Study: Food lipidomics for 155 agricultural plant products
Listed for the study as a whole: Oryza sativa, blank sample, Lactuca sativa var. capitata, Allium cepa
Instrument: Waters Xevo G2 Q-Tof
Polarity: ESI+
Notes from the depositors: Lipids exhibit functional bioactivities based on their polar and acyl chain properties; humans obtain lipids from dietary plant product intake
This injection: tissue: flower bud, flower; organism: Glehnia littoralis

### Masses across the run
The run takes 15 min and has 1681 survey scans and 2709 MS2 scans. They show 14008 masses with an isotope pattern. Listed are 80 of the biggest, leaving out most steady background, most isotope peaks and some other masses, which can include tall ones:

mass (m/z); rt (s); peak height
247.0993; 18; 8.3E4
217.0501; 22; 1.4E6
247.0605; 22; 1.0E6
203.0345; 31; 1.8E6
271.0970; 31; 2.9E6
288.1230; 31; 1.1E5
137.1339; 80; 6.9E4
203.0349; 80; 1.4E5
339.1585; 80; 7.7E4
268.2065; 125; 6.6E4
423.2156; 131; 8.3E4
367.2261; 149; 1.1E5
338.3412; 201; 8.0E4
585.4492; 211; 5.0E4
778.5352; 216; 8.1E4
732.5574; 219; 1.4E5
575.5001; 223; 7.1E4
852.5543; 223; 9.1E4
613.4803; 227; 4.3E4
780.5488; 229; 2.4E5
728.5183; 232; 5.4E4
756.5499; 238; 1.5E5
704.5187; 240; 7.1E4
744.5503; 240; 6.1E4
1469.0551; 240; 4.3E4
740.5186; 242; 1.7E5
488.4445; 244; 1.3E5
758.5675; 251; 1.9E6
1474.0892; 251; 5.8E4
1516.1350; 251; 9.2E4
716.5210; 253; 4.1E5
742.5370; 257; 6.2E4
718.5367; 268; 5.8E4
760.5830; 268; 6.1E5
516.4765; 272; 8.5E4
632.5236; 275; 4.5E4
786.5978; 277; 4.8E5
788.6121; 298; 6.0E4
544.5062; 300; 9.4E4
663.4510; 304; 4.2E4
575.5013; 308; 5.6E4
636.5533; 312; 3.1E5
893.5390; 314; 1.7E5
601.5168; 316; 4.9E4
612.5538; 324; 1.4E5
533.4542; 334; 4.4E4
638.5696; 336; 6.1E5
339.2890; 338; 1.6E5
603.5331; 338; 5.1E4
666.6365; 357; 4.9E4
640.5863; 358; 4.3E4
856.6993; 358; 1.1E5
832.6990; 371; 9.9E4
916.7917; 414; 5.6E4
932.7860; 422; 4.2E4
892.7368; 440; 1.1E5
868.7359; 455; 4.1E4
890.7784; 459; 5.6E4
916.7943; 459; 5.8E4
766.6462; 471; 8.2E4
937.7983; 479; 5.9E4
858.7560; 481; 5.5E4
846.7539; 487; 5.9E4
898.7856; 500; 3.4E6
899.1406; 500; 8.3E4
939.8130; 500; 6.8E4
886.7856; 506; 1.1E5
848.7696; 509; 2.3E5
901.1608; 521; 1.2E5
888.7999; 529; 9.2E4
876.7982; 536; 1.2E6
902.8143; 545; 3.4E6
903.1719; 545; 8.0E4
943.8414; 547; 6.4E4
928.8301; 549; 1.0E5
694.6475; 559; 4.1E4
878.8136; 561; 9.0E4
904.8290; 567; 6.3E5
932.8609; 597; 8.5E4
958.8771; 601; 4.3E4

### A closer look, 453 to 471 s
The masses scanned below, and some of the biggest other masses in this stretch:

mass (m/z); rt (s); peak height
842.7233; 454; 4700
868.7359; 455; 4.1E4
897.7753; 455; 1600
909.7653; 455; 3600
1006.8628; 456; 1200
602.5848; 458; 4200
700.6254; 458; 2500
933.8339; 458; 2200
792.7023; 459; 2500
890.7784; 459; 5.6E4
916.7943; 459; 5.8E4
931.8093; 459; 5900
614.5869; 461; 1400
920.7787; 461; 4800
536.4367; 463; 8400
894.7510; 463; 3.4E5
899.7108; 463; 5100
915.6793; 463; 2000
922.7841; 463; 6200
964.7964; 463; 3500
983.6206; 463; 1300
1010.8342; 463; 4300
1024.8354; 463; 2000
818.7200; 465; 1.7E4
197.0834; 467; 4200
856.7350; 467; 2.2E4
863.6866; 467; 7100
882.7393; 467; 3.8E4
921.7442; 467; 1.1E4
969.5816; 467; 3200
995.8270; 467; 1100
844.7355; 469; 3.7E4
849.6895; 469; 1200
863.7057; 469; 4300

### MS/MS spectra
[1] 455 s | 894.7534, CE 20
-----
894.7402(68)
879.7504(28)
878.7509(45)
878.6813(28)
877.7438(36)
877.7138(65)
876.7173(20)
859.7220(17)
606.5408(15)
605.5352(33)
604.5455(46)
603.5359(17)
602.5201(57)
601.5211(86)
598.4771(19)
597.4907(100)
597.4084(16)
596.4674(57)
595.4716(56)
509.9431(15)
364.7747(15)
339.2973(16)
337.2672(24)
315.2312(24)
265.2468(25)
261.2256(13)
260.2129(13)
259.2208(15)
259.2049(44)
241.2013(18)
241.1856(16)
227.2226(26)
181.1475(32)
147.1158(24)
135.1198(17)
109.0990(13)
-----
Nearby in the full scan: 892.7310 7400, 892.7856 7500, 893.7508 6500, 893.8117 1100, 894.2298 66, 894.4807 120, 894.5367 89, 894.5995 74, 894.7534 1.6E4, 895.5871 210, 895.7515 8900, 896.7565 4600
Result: The ion is C57H100NO6+. (p = 0.96). Class: Glycerolipids.
Annotated peaks: 259.2049 = C18H27O+; 315.2312 = C21H31O2+; 595.4716 = C39H63O4+; 596.4674 = C38H62NO4+; 597.4907 = C39H65O4+; 601.5211 = C39H69O4+; 602.5201 = C38H68NO4+; 603.5359 = C39H71O4+; 604.5455 = C42H70NO+; 605.5352 = C42H69O2+; 859.7220 = C57H95O5+ loss of H2O + NH3

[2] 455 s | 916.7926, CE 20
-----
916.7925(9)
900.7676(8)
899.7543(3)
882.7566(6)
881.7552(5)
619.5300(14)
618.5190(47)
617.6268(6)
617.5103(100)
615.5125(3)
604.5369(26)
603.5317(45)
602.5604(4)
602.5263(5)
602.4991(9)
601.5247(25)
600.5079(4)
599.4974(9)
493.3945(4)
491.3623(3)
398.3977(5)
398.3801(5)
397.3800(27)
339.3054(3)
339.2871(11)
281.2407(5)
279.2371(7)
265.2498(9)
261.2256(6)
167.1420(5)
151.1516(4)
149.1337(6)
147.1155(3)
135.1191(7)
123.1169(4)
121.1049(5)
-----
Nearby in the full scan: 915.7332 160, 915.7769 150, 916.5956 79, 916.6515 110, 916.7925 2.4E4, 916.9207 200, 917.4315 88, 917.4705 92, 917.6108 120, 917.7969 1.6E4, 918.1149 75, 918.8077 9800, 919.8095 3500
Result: The ion is C57H106NO7+. (p = 0.94). Class: Glycerolipids.
Annotated peaks: 149.1337 = C11H17+; 398.3801 = C28H48N+; 398.3977 = C25H52NO2+; 601.5247 = C39H69O4+; 602.4991 = C34H68NO7+; 604.5369 = C38H70NO4+; 617.6268 = C42H81O2+; 619.5300 = C39H71O5+; 882.7566 = C56H100NO6+; 900.7676 = C56H102NO7+ loss of CH4; 916.7925 = precursor

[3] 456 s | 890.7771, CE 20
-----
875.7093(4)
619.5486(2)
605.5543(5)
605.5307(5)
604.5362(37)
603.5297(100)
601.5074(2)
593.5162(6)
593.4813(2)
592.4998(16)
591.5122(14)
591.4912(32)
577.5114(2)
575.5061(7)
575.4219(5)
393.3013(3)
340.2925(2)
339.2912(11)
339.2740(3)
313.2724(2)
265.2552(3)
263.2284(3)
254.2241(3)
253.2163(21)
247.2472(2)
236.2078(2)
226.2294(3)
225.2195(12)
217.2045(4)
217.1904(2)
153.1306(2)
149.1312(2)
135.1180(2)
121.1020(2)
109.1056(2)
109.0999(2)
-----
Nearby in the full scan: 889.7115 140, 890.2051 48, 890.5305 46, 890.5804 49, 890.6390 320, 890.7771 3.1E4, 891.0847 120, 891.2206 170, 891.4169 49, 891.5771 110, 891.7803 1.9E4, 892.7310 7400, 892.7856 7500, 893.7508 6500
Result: The ion is C55H104NO7+. (p = 0.98). Class: Glycerolipids.
Annotated peaks: 253.2163 = C16H29O2+; 339.2912 = C21H39O3+; 575.5061 = C37H67O4+; 592.4998 = C36H66NO5+; 593.5162 = C37H69O5+; 604.5362 = C38H70NO4+; 605.5543 = C39H73O4+

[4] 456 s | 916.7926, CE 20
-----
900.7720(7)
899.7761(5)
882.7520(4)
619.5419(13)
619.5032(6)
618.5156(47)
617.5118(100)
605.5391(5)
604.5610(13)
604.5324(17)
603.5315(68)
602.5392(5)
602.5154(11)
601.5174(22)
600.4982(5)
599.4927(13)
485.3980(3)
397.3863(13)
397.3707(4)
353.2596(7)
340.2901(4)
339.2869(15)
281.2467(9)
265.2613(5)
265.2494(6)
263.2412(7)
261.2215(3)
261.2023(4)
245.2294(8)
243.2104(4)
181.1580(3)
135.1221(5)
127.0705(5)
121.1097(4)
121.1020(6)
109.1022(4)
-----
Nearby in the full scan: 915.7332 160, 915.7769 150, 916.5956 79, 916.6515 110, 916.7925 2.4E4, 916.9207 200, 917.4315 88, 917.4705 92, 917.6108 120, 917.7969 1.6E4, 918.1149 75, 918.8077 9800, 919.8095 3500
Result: The ion is C57H106NO7+. (p = 0.94). Class: Glycerolipids.
Annotated peaks: 109.1022 = C8H13+; 121.1020 = C9H13+; 245.2294 = C18H29+; 281.2467 = C18H33O2+; 397.3863 = C29H49+; 599.4927 = C35H67O7+; 601.5174 = C39H69O4+; 602.5154 = C38H68NO4+; 602.5392 = C35H72NO6+; 605.5391 = C35H73O7+; 617.5118 = C39H69O5+; 882.7520 = C56H100NO6+; 899.7761 = C57H103O7+ loss of NH3; 900.7720 = C56H102NO7+ loss of CH4

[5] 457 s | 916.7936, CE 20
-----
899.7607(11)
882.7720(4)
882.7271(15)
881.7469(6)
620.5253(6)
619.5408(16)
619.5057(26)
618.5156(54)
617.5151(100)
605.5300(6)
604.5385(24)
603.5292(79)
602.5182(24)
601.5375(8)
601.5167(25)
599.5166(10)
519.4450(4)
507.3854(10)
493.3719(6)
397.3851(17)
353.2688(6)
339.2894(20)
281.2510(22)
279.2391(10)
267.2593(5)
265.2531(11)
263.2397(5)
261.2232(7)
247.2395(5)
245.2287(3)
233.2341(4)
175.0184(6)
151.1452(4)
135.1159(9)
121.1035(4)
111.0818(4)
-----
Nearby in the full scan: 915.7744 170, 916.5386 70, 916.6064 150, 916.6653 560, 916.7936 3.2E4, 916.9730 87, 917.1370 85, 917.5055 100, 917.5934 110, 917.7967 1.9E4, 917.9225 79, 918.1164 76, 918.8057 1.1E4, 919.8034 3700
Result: The ion is C57H106NO7+. (p = 0.93). Class: Glycerolipids.
Annotated peaks: 111.0818 = C7H11O+; 261.2232 = C18H29O+; 263.2397 = C18H31O+; 265.2531 = C18H33O+; 281.2510 = C18H33O2+; 339.2894 = C21H39O3+; 353.2688 = C21H37O4+; 397.3851 = C29H49+; 493.3719 = C33H49O3+; 601.5167 = C39H69O4+; 602.5182 = C38H68NO4+; 604.5385 = C38H70NO4+; 617.5151 = C39H69O5+; 618.5156 = C38H68NO5+; 620.5253 = C38H70NO5+

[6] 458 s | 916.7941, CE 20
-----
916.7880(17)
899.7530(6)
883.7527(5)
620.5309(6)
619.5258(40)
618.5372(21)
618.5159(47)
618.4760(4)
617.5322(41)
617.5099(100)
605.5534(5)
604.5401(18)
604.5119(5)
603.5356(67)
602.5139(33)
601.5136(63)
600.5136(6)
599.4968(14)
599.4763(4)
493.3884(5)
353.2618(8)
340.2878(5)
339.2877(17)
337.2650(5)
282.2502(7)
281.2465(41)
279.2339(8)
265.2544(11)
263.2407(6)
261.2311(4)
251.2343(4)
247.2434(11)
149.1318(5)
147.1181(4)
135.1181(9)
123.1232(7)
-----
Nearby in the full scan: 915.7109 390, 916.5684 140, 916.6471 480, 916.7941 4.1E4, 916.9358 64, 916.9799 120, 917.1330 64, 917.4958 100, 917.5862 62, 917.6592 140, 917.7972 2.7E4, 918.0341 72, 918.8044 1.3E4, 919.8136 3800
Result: The ion is C57H106NO7+. (p = 1.00). Class: Glycerolipids.
Annotated peaks: 135.1181 = C10H15+; 147.1181 = C11H15+; 149.1318 = C11H17+; 247.2434 = C18H31+; 263.2407 = C18H31O+; 265.2544 = C18H33O+; 279.2339 = C18H31O2+; 281.2465 = C18H33O2+; 340.2878 = C20H38NO3+; 599.4968 = C35H67O7+; 602.5139 = C38H68NO4+; 603.5356 = C39H71O4+; 605.5534 = C39H73O4+; 618.4760 = C37H64NO6+

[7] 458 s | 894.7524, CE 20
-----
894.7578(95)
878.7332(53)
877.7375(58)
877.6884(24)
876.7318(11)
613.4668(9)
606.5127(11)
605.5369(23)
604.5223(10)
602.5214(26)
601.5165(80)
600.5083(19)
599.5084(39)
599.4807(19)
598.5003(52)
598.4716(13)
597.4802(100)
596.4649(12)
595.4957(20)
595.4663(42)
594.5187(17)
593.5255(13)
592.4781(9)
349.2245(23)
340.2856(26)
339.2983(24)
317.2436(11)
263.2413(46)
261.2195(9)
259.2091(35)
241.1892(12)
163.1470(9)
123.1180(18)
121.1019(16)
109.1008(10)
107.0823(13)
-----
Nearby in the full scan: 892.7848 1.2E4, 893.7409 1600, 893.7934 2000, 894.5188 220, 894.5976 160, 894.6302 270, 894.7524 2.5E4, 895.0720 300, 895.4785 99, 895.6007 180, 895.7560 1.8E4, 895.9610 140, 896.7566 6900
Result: The ion is C57H100NO6+. (p = 0.96). Class: Glycerolipids.
Annotated peaks: 109.1008 = C8H13+; 121.1019 = C9H13+; 123.1180 = C9H15+; 259.2091 = C18H27O+; 340.2856 = C20H38NO3+; 592.4781 = C39H62NO3+; 595.4957 = C36H67O6+; 596.4649 = C38H62NO4+; 599.5084 = C39H67O4+; 601.5165 = C39H69O4+; 605.5369 = C42H69O2+; 606.5127 = C37H68NO5+; 877.7375 = C57H97O6+ loss of NH3; 878.7332 = C56H96NO6+ loss of CH4; 894.7578 = precursor

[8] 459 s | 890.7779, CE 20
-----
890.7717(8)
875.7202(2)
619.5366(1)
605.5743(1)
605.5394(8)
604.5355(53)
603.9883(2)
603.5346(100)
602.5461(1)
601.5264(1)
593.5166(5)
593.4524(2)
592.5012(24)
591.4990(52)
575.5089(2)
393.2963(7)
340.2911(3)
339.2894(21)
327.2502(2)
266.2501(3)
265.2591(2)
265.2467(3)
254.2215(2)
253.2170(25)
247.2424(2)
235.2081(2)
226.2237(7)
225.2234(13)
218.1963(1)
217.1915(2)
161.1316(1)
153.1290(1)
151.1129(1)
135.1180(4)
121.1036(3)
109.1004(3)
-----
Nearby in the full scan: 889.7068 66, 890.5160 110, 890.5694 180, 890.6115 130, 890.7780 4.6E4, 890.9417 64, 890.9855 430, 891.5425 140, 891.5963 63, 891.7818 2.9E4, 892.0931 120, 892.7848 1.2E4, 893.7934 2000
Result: The ion is C55H104NO7+. (p = 0.98). Class: Glycerolipids.
Annotated peaks: 135.1180 = C10H15+; 225.2234 = C15H29O+; 253.2170 = C16H29O2+; 339.2894 = C21H39O3+; 591.4990 = C37H67O5+; 593.5166 = C37H69O5+; 603.5346 = C39H71O4+; 604.5355 = C38H70NO4+

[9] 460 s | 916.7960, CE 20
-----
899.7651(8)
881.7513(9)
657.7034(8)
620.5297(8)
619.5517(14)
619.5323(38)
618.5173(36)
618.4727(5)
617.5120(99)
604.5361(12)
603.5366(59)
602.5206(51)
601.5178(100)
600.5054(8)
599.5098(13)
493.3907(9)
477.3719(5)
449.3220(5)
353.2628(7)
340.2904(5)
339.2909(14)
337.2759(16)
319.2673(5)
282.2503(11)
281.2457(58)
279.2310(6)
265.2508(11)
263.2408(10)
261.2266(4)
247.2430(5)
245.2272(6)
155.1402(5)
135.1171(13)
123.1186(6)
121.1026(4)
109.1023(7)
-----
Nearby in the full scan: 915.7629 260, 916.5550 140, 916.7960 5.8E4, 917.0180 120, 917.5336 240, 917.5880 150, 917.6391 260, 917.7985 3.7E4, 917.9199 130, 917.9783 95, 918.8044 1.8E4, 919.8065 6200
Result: The ion is C57H106NO7+. (p = 1.00). Class: Glycerolipids.
Annotated peaks: 109.1023 = C8H13+; 121.1026 = C9H13+; 123.1186 = C9H15+; 135.1171 = C10H15+; 245.2272 = C18H29+; 247.2430 = C18H31+; 263.2408 = C18H31O+; 279.2310 = C18H31O2+; 319.2673 = C21H35O2+; 337.2759 = C21H37O3+; 339.2909 = C21H39O3+; 449.3220 = C34H41+; 477.3719 = C33H49O2+; 493.3907 = C30H53O5+; 599.5098 = C39H67O4+; 600.5054 = C38H66NO4+; 601.5178 = C39H69O4+; 602.5206 = C38H68NO4+; 603.5366 = C39H71O4+; 604.5361 = C38H70NO4+; 617.5120 = C39H69O5+; 618.4727 = C37H64NO6+; 619.5323 = C39H71O5+; 619.5517 = C36H75O7+; 620.5297 = C38H70NO5+

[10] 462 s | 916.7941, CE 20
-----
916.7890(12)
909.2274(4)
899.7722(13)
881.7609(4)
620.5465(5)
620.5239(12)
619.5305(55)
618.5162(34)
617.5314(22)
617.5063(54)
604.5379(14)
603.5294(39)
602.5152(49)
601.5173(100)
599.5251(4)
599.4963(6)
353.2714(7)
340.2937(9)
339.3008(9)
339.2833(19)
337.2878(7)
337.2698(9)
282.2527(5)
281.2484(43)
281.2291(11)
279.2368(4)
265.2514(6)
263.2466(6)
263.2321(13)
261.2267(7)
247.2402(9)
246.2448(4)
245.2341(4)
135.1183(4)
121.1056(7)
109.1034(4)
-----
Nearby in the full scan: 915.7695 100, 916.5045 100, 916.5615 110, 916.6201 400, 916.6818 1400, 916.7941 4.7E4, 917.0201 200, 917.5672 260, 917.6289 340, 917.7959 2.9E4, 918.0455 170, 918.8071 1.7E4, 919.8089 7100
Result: The ion is C57H106NO7+. (p = 1.00). Class: Glycerolipids.
Annotated peaks: 135.1183 = C10H15+; 265.2514 = C18H33O+; 281.2291 = C21H29+; 281.2484 = C18H33O2+; 337.2878 = C25H37+; 353.2714 = C21H37O4+; 599.4963 = C35H67O7+; 599.5251 = C36H71O6+; 601.5173 = C39H69O4+; 602.5152 = C38H68NO4+; 604.5379 = C38H70NO4+; 618.5162 = C38H68NO5+; 619.5305 = C39H71O5+; 620.5239 = C38H70NO5+; 620.5465 = C35H74NO7+; 881.7609 = C57H101O6+ loss of H2O + NH3; 899.7722 = C57H103O7+ loss of NH3

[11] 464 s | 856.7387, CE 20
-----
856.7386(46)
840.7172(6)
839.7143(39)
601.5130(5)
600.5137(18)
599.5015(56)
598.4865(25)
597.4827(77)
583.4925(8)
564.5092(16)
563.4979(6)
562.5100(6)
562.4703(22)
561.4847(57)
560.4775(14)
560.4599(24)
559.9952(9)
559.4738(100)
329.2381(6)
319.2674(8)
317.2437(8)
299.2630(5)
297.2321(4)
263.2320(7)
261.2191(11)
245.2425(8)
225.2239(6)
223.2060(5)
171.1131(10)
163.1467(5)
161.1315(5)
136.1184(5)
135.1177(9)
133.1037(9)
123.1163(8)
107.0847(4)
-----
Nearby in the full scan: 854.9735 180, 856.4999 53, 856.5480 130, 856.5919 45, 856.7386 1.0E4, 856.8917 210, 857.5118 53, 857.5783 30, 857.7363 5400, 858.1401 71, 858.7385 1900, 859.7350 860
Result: The ion is C54H98NO6+. (p = 0.96). Class: Glycerolipids.
Annotated peaks: 107.0847 = C8H11+; 123.1163 = C9H15+; 135.1177 = C10H15+; 223.2060 = C15H27O+; 225.2239 = C15H29O+; 319.2674 = C21H35O2+; 559.4738 = C36H63O4+; 562.5100 = C32H68NO6+; 583.4925 = C35H67O6+; 599.5015 = C39H67O4+; 839.7143 = C54H95O6+ loss of NH3; 856.7386 = precursor

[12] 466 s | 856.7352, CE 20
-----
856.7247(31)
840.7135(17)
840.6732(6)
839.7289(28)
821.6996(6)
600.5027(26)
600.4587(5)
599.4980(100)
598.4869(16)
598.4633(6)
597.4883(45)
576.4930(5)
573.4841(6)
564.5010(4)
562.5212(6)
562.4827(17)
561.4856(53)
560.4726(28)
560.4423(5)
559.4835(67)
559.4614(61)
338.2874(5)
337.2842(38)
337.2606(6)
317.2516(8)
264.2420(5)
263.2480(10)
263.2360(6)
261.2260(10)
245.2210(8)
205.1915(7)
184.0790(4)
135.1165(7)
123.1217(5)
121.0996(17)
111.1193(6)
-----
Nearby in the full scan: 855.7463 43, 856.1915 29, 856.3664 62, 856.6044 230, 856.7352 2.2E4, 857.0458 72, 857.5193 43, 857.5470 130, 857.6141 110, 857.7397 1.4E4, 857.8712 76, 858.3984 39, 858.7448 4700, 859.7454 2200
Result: The ion is C54H98NO6+. (p = 0.98). Class: Glycerolipids.
Annotated peaks: 135.1165 = C10H15+; 263.2360 = C18H31O+; 317.2516 = C21H33O2+; 337.2606 = C17H37O6+; 560.4726 = C35H62NO4+; 561.4856 = C36H65O4+; 562.4827 = C35H64NO4+; 562.5212 = C36H68NO3+; 597.4883 = C39H65O4+; 598.4869 = C38H64NO4+; 821.6996 = C54H93O5+ loss of H2O + NH3; 840.7135 = C53H94NO6+ loss of CH4

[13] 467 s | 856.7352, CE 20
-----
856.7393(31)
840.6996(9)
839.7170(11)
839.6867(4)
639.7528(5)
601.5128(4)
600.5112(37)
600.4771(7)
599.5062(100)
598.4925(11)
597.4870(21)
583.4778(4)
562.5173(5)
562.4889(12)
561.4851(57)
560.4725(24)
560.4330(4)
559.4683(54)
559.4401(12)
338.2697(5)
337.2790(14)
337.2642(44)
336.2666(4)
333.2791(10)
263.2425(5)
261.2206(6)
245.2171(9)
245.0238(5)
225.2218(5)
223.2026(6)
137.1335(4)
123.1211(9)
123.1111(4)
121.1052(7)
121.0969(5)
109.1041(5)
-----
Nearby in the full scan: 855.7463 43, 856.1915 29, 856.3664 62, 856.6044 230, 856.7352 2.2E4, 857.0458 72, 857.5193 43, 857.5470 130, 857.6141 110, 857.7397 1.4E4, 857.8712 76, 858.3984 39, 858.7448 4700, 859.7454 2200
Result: The ion is C54H98NO6+. (p = 0.98). Class: Glycerolipids.
Annotated peaks: 225.2218 = C15H29O+; 261.2206 = C18H29O+; 333.2791 = C22H37O2+; 559.4401 = C35H59O5+; 562.5173 = C36H68NO3+; 583.4778 = C38H63O4+; 597.4870 = C39H65O4+; 599.5062 = C39H67O4+; 839.7170 = C54H95O6+ loss of NH3; 856.7393 = precursor

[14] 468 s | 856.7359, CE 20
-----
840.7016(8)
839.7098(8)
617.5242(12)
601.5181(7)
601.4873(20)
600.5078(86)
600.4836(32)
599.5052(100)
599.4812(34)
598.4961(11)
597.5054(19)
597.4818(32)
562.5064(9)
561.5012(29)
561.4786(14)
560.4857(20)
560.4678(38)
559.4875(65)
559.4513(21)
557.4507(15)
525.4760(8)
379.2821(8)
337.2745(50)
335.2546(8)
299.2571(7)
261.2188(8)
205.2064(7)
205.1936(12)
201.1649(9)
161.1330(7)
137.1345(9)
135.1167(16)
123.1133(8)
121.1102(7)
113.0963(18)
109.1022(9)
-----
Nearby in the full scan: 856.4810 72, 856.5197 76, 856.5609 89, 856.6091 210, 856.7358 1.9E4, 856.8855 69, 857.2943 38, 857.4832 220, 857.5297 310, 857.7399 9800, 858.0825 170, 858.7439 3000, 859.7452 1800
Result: The ion is C54H98NO6+. (p = 0.94). Class: Glycerolipids.
Annotated peaks: 109.1022 = C8H13+; 113.0963 = C7H13O+; 135.1167 = C10H15+; 137.1345 = C10H17+; 161.1330 = C12H17+; 201.1649 = C15H21+; 299.2571 = C18H35O3+; 337.2745 = C21H37O3+; 560.4678 = C35H62NO4+; 599.5052 = C39H67O4+; 601.4873 = C38H65O5+; 601.5181 = C39H69O4+; 839.7098 = C54H95O6+ loss of NH3

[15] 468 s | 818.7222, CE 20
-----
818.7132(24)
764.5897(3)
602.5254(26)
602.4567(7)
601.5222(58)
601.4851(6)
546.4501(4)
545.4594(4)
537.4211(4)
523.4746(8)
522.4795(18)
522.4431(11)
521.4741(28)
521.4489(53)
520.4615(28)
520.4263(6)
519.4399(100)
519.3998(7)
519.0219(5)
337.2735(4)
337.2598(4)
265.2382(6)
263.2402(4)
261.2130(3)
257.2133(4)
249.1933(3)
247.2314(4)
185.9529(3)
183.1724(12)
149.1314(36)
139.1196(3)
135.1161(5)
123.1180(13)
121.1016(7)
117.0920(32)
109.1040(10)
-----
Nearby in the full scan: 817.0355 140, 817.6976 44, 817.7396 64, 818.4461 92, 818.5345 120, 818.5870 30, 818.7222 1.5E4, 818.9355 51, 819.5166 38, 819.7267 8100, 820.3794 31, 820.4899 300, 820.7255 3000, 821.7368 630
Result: The ion is C51H96NO6+. (p = 0.91). Class: Glycerolipids.
Annotated peaks: 117.0920 = C6H13O2+; 121.1016 = C9H13+; 123.1180 = C9H15+; 135.1161 = C10H15+; 257.2133 = C15H29O3+; 519.4399 = C33H59O4+; 520.4615 = C29H62NO6+; 523.4746 = C33H63O4+; 545.4594 = C35H61O4+; 546.4501 = C34H60NO4+; 601.5222 = C39H69O4+

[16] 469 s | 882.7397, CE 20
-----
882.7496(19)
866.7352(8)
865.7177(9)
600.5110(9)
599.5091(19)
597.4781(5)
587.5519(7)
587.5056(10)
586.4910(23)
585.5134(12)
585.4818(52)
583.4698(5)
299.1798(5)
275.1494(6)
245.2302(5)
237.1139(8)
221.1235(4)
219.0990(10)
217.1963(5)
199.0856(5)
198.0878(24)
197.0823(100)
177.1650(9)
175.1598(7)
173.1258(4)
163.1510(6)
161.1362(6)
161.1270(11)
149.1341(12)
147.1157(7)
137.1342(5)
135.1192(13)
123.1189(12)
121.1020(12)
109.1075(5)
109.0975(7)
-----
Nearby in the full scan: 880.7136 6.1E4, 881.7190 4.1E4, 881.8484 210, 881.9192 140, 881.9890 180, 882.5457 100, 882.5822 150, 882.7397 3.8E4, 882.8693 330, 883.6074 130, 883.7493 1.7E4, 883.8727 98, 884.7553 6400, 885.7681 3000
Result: Small ions: 149.1341 C11H17+, 123.1189 C9H15+, 121.1020 C9H13+.

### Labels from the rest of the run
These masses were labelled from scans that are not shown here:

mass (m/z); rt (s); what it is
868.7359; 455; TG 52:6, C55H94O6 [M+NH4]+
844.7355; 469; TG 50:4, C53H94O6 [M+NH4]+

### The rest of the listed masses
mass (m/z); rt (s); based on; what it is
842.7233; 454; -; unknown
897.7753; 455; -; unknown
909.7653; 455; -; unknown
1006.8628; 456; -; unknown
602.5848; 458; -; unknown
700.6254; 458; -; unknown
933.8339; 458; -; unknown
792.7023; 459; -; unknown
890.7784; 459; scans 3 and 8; C55H104NO7+
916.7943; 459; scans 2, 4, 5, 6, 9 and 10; C57H106NO7+
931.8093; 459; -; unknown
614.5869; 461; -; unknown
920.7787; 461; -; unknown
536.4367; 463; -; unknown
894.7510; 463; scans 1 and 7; C57H100NO6+, which with 899.7108 and 915.6793 fits [M+NH4]+ of C57H96O6
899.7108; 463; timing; probably [M+Na]+ of the molecule that gives 894.7510 (C57H96O6)
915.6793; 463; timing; probably [M+K]+ of the molecule that gives 894.7510 (C57H96O6)
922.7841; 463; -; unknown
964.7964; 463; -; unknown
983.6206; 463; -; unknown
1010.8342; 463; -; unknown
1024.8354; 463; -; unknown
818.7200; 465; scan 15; C51H96NO6+
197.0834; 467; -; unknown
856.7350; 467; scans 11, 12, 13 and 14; C54H98NO6+
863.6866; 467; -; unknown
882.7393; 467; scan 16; unknown
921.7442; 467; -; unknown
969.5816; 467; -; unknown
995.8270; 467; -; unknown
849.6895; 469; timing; probably [M+Na]+ of the molecule that gives 844.7355 (TG 50:4)
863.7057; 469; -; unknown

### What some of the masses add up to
- At 463 s, 3 masses probably come from one molecule, C57H96O6: 894.7510 [M+NH4]+, 899.7108 [M+Na]+ and 915.6793 [M+K]+.
- At 469 s, 2 masses probably come from one molecule, TG 50:4 (C53H94O6): 844.7355 [M+NH4]+ and 849.6895 [M+Na]+.